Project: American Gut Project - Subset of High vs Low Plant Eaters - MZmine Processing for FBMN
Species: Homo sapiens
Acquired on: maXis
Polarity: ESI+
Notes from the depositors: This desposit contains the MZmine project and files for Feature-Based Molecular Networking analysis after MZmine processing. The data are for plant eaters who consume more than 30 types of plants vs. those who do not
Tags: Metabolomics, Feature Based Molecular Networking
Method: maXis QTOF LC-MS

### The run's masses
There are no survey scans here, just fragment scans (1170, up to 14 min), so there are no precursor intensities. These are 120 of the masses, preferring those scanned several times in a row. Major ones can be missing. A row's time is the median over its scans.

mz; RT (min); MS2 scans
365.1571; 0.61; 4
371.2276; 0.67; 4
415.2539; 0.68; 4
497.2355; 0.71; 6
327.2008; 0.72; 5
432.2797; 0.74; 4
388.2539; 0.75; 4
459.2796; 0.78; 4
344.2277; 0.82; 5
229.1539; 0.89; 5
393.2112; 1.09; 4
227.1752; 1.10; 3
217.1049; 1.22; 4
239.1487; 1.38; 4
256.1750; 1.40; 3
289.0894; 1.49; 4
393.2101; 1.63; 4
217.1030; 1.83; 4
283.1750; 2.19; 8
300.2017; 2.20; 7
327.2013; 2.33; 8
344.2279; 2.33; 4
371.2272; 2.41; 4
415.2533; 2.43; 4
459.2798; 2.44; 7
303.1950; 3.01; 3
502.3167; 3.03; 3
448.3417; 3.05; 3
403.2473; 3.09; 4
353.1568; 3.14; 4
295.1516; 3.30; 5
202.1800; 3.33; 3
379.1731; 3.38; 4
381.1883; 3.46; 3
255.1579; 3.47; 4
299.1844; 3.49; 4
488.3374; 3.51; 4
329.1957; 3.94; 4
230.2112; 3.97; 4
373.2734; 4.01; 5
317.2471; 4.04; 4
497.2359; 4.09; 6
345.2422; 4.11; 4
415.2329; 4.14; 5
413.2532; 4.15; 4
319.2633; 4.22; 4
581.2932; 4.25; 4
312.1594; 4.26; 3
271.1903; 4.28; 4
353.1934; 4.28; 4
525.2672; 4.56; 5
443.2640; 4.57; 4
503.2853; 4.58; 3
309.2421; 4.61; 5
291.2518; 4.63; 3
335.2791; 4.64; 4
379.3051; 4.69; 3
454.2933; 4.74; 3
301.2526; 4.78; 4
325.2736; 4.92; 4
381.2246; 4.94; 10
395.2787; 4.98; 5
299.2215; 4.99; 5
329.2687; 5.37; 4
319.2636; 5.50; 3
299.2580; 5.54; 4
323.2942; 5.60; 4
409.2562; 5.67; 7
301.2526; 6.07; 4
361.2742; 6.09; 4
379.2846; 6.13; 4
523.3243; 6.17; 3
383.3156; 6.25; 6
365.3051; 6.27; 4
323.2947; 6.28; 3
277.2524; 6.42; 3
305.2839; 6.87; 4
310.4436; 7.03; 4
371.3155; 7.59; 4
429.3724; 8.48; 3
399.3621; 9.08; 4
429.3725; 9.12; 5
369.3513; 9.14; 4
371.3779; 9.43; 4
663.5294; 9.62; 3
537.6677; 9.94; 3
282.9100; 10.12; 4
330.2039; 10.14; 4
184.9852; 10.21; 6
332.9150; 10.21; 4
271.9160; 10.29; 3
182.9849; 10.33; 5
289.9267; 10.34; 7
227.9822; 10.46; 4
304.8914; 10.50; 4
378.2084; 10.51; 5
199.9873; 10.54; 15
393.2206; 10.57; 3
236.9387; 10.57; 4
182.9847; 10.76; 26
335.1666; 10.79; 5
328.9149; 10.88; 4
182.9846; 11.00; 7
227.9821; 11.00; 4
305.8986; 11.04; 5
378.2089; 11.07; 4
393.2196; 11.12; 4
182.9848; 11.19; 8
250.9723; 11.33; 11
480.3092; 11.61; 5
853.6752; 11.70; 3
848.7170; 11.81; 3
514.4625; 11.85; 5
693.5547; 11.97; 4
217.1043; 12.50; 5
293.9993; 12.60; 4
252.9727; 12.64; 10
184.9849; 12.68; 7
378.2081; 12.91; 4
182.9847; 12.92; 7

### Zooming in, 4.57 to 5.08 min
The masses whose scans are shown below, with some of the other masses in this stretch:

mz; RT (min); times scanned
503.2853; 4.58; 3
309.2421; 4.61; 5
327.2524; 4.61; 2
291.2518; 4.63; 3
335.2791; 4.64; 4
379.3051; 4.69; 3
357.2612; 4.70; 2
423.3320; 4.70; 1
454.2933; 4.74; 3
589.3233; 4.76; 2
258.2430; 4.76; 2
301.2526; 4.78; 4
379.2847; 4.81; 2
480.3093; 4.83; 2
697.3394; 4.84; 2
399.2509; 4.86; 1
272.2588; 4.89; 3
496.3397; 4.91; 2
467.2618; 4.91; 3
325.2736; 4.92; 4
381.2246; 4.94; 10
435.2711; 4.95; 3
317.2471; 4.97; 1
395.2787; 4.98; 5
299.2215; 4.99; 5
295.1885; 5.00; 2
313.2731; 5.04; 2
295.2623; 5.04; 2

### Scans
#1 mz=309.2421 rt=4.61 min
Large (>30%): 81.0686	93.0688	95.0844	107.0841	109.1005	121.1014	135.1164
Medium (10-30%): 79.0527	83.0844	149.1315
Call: Tentatively the lipid MG 16:2 (C19H34O4, [M+H-H2O]+).
Assigned peaks:
m/z 149.1315 C11H17+ loss of C8H16O3
m/z 135.1164 C10H15+ loss of C9H18O3
m/z 121.1014 C9H13+ loss of C10H20O3
m/z 109.1005 C8H13+
m/z 95.0844 C7H11+
m/z 93.0688 C7H9+
m/z 83.0844 C6H11+
m/z 81.0686 C6H9+

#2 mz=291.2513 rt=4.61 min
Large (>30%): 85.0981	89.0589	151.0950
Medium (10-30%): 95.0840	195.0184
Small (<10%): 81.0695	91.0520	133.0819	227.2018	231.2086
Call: Likely formula C16H34O4 ([M+H]+, ion C16H35O4+). This scan alone may not settle the call.
Chance of each structure for C16H34O4 [M+H]+:
2-[2-(2-decoxyethoxy)ethoxy]ethanol, CCCCCCCCCCOCCOCCOCCO (0.37)
not listed (0.63)
Assigned peaks:
m/z 151.0950 C6H15O4+ loss of C10H20
m/z 81.0695 C6H9+

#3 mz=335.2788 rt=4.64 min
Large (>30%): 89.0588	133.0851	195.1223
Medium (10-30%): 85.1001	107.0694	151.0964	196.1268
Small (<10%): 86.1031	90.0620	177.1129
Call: Tentatively 2-[2-[2-(2-decoxyethoxy)ethoxy]ethoxy]ethanol, CCCCCCCCCCOCCOCCOCCOCCO or a related isomer (C18H38O5, [M+H]+).
Assigned peaks:
m/z 195.1223 C8H19O5+ loss of C10H20
m/z 151.0964 C6H15O4+ loss of C12H24O
m/z 107.0694 C4H11O3+
m/z 85.1001 C6H13+

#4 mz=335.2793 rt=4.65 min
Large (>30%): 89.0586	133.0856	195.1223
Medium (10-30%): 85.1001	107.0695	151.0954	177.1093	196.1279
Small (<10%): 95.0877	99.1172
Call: Tentatively 2-[2-[2-(2-decoxyethoxy)ethoxy]ethoxy]ethanol, CCCCCCCCCCOCCOCCOCCOCCO or a related isomer (C18H38O5, [M+H]+).
Assigned peaks:
m/z 195.1223 C8H19O5+ loss of C10H20
m/z 151.0954 C6H15O4+ loss of C12H24O
m/z 107.0695 C4H11O3+
m/z 99.1172 C7H15+
m/z 85.1001 C6H13+

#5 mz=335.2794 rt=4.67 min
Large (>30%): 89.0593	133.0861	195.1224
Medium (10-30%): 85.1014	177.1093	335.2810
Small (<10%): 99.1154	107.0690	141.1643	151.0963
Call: Tentatively 2-[2-[2-(2-decoxyethoxy)ethoxy]ethoxy]ethanol, CCCCCCCCCCOCCOCCOCCOCCO or a related isomer (C18H38O5, [M+H]+). Likely class: Organooxygen compounds.
Assigned peaks:
m/z 335.2810 C18H39O5+ (precursor)
m/z 195.1224 C8H19O5+ loss of C10H20
m/z 151.0963 C6H15O4+ loss of C12H24O
m/z 107.0690 C4H11O3+
m/z 85.1014 C6H13+

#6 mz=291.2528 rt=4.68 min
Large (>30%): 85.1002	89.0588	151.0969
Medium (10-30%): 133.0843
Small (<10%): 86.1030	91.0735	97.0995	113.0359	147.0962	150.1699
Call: Likely formula C16H34O4 ([M+H]+, ion C16H35O4+). This scan alone may not settle the call.
Chance of each structure for C16H34O4 [M+H]+:
2-[2-(2-decoxyethoxy)ethoxy]ethanol, CCCCCCCCCCOCCOCCOCCO (0.37)
not listed (0.63)
Assigned peaks:
m/z 85.1002 C6H13+

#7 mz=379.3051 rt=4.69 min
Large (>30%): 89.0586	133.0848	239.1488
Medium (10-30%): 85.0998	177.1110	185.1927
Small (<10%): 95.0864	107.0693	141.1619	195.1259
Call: Likely formula C20H42O6 ([M+H]+, ion C20H43O6+).
Assigned peaks:
m/z 239.1488 C10H23O6+ loss of C10H20
m/z 177.1110 C8H17O4+
m/z 133.0848 C6H13O3+
m/z 107.0693 C4H11O3+
m/z 89.0586 C4H9O2+
m/z 85.0998 C6H13+

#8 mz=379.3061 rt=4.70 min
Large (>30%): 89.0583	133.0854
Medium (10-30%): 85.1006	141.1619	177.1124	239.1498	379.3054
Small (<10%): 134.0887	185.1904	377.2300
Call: Best ion formula, uncertain: C20H43O6+. This scan alone may not settle the call.

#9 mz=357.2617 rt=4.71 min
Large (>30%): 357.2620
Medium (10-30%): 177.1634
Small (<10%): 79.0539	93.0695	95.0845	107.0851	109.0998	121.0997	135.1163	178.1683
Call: Elutes with scan 3, and together they fit one molecule, C18H38O5, as [M+H]+ there and [M+Na]+ here. The ion is then C18H38NaO5+.
Assigned peaks:
m/z 357.2620 C18H38NaO5+ (precursor)
m/z 177.1634 C13H21+
m/z 135.1163 C10H15+
m/z 121.0997 C9H13+
m/z 109.0998 C8H13+
m/z 107.0851 C8H11+
m/z 95.0845 C7H11+
m/z 93.0695 C7H9+
m/z 79.0539 C6H7+

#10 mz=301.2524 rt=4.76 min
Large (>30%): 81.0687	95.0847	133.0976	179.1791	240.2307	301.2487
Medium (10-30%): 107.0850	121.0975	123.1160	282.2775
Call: The ion is C21H33O+. Some main peaks are unassigned, so the spectrum may be mixed.

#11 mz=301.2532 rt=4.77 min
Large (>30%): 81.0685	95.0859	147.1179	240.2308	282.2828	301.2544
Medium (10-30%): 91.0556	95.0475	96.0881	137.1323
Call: Small ions: 137.1323 C10H17+, 95.0859 C7H11+. No formula scored well. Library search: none.

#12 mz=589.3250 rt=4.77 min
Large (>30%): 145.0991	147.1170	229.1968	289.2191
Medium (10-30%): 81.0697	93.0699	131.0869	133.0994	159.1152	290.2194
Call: Small ions: 159.1152 C12H15+, 147.1170 C11H15+, 93.0699 C7H9+, 81.0697 C6H9+. No formula scored well. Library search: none.

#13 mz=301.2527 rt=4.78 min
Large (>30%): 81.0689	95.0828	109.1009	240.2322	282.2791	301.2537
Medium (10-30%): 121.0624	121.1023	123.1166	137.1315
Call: Small ions: 137.1315 C10H17+, 123.1166 C9H15+, 109.1009 C8H13+, 81.0689 C6H9+. No formula scored well. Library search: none.

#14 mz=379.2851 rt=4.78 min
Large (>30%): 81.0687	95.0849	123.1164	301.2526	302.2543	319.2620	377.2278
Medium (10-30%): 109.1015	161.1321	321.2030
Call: Best ion formula, uncertain: C23H39O4+.
Assigned peaks:
m/z 321.2030 C19H29O4+ loss of C4H10
m/z 319.2620 C21H35O2+ loss of C2H4O2
m/z 301.2526 C21H33O+ loss of C2H6O3
m/z 161.1321 C12H17+
m/z 123.1164 C9H15+
m/z 109.1015 C8H13+
m/z 95.0849 C7H11+
m/z 81.0687 C6H9+

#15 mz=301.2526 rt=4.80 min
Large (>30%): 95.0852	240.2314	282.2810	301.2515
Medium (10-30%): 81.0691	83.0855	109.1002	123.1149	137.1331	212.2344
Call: Best ion formula, uncertain: C21H33O+. Some main peaks are unassigned, so the spectrum may be mixed.

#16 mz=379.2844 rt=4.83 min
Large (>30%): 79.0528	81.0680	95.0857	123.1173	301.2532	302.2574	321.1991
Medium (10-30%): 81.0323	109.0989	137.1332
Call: Best ion formula, uncertain: C23H39O4+. This scan alone may not settle the call.

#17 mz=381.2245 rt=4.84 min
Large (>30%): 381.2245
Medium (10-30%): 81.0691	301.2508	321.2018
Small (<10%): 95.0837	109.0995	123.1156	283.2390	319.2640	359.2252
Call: Best ion formula, uncertain: C19H34NaO6+.

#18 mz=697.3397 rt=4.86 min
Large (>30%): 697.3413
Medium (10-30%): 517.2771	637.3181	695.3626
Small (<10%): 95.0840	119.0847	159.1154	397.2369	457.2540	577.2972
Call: Mass differences fit C2H4O2 to 637.3181, C6H12O6 to 517.2771. Small ions: 159.1154 C12H15+, 119.0847 C9H11+. No formula scored well. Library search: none.

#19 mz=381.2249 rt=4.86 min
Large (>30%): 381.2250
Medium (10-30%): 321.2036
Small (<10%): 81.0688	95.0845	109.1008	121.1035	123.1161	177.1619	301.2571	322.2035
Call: Likely formula C19H34O6 ([M+Na]+, ion C19H34NaO6+). This scan alone may not settle the call.
Assigned peaks:
m/z 381.2250 C19H34NaO6+ (precursor)
m/z 123.1161 C9H15+
m/z 109.1008 C8H13+
m/z 95.0845 C7H11+
m/z 81.0688 C6H9+

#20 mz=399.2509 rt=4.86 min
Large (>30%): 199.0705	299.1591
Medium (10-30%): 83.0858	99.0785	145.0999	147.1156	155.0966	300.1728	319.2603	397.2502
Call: Tentatively Tri(butoxyethyl)phosphate, CCCCOCCOP(=O)(OCCOCCCC)OCCOCCCC or a related isomer (C18H39O7P, [M+H]+).

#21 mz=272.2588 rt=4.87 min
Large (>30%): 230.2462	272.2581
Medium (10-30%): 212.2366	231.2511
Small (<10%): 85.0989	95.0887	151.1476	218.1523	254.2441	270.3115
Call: Likely formula C16H33NO2 ([M+H]+, ion C16H34NO2+). This scan alone may not settle the call.
Chance of each structure for C16H33NO2 [M+H]+:
N-dodecyl-N-(2-hydroxyethyl)acetamide, CCCCCCCCCCCCN(CCO)C(C)=O (0.18)
not listed (0.82)
Assigned peaks:
m/z 272.2581 C16H34NO2+ (precursor)
m/z 230.2462 C14H32NO+ loss of C2H2O
m/z 212.2366 C14H30N+ loss of C2H4O2

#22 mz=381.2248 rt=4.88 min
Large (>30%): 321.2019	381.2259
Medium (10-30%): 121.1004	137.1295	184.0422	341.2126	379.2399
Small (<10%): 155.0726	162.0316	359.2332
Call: Mass differences fit C2H4O2 to 321.2019. Small ions: 121.1004 C9H13+. No formula scored well. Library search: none.

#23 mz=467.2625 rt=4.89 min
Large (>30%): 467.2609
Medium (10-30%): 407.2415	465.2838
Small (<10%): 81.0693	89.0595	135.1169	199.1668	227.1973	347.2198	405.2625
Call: Likely formula C23H40O8 ([M+Na]+, ion C23H40NaO8+).
Assigned peaks:
m/z 467.2609 C23H40NaO8+ (precursor)
m/z 407.2415 C23H35O6+
m/z 347.2198 C21H31O4+
m/z 135.1169 C10H15+
m/z 89.0595 C4H9O2+
m/z 81.0693 C6H9+

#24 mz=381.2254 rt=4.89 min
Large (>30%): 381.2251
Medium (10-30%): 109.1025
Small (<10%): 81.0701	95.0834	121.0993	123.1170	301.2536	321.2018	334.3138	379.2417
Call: The ion is C19H34NaO6+. This scan alone may not settle the call.

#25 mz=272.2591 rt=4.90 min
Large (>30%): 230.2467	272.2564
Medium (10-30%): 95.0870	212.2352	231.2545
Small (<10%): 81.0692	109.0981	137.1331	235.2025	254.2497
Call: Likely formula C16H33NO2 ([M+H]+, ion C16H34NO2+).
Assigned peaks:
m/z 272.2564 C16H34NO2+ (precursor)
m/z 230.2467 C14H32NO+ loss of C2H2O
m/z 212.2352 C14H30N+ loss of C2H4O2
m/z 81.0692 C6H9+

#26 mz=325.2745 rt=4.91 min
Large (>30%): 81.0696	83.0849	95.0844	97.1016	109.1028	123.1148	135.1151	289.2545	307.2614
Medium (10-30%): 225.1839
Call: The ion is C20H37O3+.

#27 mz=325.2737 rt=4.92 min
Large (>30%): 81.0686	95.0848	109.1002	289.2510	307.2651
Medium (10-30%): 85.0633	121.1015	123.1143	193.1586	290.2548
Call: The ion is C20H37O3+. This scan alone may not settle the call.
Assigned peaks:
m/z 289.2510 C20H33O+ loss of 2 H2O
m/z 193.1586 C13H21O+ loss of C7H16O2
m/z 121.1015 C9H13+
m/z 109.1002 C8H13+
m/z 95.0848 C7H11+
m/z 81.0686 C6H9+

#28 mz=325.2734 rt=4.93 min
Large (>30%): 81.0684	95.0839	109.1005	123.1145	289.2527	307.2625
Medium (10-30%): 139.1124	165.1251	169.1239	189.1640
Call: The ion is C20H37O3+. This scan alone may not settle the call.

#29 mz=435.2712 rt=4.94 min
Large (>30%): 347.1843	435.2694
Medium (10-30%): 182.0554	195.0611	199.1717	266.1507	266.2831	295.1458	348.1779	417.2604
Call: Mass differences fit H2O to 417.2604. No formula scored well. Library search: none.

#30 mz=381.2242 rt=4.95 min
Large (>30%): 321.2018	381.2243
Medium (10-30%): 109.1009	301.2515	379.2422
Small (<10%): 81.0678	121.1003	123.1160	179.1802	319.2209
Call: Best ion formula, uncertain: C19H34NaO6+. This scan alone may not settle the call.
Assigned peaks:
m/z 381.2243 C19H34NaO6+ (precursor)
m/z 321.2018 C17H30NaO4+ loss of C2H4O2
m/z 123.1160 C9H15+
m/z 121.1003 C9H13+
m/z 109.1009 C8H13+

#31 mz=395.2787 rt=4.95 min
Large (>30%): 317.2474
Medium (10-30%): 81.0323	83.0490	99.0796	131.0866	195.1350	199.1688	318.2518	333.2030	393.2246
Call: Best ion formula, uncertain: C23H39O5+.
Assigned peaks:
m/z 333.2030 C20H29O4+
m/z 317.2474 C21H33O2+ loss of C2H6O3
m/z 199.1688 C12H23O2+ loss of C11H16O3
m/z 99.0796 C6H11O+
m/z 83.0490 C5H7O+
m/z 81.0323 C5H5O+

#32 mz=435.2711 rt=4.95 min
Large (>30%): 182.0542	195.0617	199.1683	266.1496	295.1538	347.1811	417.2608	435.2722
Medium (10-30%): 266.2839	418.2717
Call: Mass differences fit H2O to 417.2608. Tentative formulas, best first: C23H40NaO6+, score 0.12. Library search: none.

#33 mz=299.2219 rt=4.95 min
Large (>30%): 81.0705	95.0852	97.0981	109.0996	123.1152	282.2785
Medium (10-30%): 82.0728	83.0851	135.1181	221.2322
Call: Best ion formula, uncertain: C17H31O4+. Some main peaks are unassigned, so the spectrum may be mixed.

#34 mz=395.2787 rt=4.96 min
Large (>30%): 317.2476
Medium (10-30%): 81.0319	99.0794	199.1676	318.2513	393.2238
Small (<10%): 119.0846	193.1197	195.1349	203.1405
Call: Likely formula C23H38O5 ([M+H]+, ion C23H39O5+).
Assigned peaks:
m/z 317.2476 C21H33O2+ loss of C2H6O3
m/z 199.1676 C12H23O2+ loss of C11H16O3
m/z 119.0846 C9H11+
m/z 99.0794 C6H11O+

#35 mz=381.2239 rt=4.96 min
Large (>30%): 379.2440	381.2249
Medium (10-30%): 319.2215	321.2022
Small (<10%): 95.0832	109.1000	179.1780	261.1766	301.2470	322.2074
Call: Likely formula C19H34O6 ([M+Na]+, ion C19H34NaO6+). This scan alone may not settle the call.
Assigned peaks:
m/z 381.2249 C19H34NaO6+ (precursor)
m/z 321.2022 C17H30NaO4+ loss of C2H4O2
m/z 319.2215 C18H32NaO3+ loss of CH2O3
m/z 179.1780 C13H23+
m/z 109.1000 C8H13+

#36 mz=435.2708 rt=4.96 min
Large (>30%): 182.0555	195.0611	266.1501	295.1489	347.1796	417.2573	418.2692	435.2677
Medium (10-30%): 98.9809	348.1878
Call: Mass differences fit H2O to 417.2573. Tentative formulas, best first: C23H40NaO6+, score 0.14. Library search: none.

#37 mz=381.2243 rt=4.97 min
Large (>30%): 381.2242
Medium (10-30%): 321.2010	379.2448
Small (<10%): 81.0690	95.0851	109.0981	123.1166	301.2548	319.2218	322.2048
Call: Best ion formula, uncertain: C19H34NaO6+. This scan alone may not settle the call.
Assigned peaks:
m/z 381.2242 C19H34NaO6+ (precursor)
m/z 321.2010 C17H30NaO4+ loss of C2H4O2
m/z 319.2218 C18H32NaO3+ loss of CH2O3
m/z 123.1166 C9H15+
m/z 95.0851 C7H11+
m/z 81.0690 C6H9+

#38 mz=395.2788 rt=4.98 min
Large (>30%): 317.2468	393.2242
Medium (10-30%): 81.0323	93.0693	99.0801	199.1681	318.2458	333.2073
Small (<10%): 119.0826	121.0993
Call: Best ion formula, uncertain: C23H39O5+. This scan alone may not settle the call.
Assigned peaks:
m/z 317.2468 C21H33O2+ loss of C2H6O3
m/z 199.1681 C12H23O2+ loss of C11H16O3
m/z 99.0801 C6H11O+
m/z 93.0693 C7H9+
m/z 81.0323 C5H5O+

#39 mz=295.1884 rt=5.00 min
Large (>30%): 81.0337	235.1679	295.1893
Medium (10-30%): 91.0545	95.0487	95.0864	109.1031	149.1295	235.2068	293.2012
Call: Mass differences fit C6H10O4 to 149.1295. Small ions: 91.0545 C7H7+, 81.0337 C5H5O+. Possible markers: 91.0545 (benzyl or tropylium). No formula scored well. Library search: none.

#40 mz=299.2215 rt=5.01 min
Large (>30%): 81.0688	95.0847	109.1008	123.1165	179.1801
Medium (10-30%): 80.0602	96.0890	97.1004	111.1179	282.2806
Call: Best ion formula, uncertain: C17H31O4+. This scan alone may not settle the call.
Assigned peaks:
m/z 123.1165 C9H15+ loss of C8H16O4
m/z 109.1008 C8H13+ loss of C9H18O4
m/z 97.1004 C7H13+
m/z 95.0847 C7H11+
m/z 81.0688 C6H9+

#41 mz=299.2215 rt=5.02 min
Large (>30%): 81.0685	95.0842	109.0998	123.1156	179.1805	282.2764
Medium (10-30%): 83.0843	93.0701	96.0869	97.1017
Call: Likely formula C17H30O4 ([M+H]+, ion C17H31O4+). This scan alone may not settle the call.
Assigned peaks:
m/z 123.1156 C9H15+ loss of C8H16O4
m/z 109.0998 C8H13+ loss of C9H18O4
m/z 97.1017 C7H13+
m/z 95.0842 C7H11+
m/z 93.0701 C7H9+
m/z 83.0843 C6H11+
m/z 81.0685 C6H9+

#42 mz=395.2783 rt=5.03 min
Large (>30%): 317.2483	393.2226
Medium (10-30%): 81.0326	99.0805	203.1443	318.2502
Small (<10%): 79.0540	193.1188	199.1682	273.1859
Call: Best ion formula, uncertain: C23H39O5+. This scan alone may not settle the call.

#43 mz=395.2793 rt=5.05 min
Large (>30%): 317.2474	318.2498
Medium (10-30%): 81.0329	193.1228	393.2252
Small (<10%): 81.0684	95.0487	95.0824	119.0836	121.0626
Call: Best ion formula, uncertain: C23H39O5+. This scan alone may not settle the call.
Assigned peaks:
m/z 317.2474 C21H33O2+ loss of C2H6O3
m/z 95.0487 C6H7O+
m/z 81.0329 C5H5O+

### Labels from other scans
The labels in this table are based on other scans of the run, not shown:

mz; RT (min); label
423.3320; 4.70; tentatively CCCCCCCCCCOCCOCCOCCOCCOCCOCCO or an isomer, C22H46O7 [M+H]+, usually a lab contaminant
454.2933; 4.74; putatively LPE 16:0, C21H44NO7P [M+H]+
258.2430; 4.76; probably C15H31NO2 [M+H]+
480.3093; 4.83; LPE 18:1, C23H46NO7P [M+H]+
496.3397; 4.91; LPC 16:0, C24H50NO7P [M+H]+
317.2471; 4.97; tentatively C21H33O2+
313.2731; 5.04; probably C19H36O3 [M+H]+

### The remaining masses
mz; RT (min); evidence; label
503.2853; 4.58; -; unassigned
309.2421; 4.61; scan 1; tentatively MG 16:2, C19H34O4 [M+H-H2O]+
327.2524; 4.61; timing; probably [M+H]+ of the molecule that gives 309.2421 (tentatively MG 16:2)
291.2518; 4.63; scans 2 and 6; probably C16H34O4 [M+H]+
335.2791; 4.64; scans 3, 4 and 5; tentatively 2-[2-[2-(2-decoxyethoxy)ethoxy]ethoxy]ethanol or an isomer, C18H38O5 [M+H]+, usually a lab contaminant
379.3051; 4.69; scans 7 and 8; probably C20H42O6 [M+H]+
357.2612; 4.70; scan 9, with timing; probably [M+Na]+ of the molecule that gives 335.2791 (C18H38O5), usually a lab contaminant
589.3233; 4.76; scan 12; unassigned
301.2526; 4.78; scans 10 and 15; probably C21H33O+ (the spectrum may be mixed)
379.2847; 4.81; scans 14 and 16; tentatively C23H39O4+
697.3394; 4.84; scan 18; unassigned
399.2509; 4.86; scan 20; tentatively Tri(butoxyethyl)phosphate or an isomer, C18H39O7P [M+H]+, usually a lab contaminant
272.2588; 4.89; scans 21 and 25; probably C16H33NO2 [M+H]+
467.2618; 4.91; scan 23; probably C23H40O8 [M+Na]+
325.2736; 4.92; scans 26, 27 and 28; probably C20H37O3+
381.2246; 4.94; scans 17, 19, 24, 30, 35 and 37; probably C19H34O6 [M+Na]+
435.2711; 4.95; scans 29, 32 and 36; unassigned
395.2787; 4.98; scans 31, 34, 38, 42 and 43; probably C23H38O5 [M+H]+
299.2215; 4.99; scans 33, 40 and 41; probably C17H30O4 [M+H]+
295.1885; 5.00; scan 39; unassigned
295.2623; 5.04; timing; probably [M+H-H2O]+ of the molecule that gives 313.2731 (C19H36O3)

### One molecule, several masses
- At 4.61 min, 2 masses probably come from one molecule, tentatively MG 16:2 (C19H34O4): 309.2421 [M+H-H2O]+ and 327.2524 [M+H]+.
- At 4.64 min, 2 masses probably come from one molecule, tentatively 2-[2-[2-(2-decoxyethoxy)ethoxy]ethoxy]ethanol or an isomer (C18H38O5), usually a lab contaminant: 335.2791 [M+H]+ and 357.2612 [M+Na]+.
- At 5.04 min, 2 masses probably come from one molecule, C19H36O3: 313.2731 [M+H]+ and 295.2623 [M+H-H2O]+.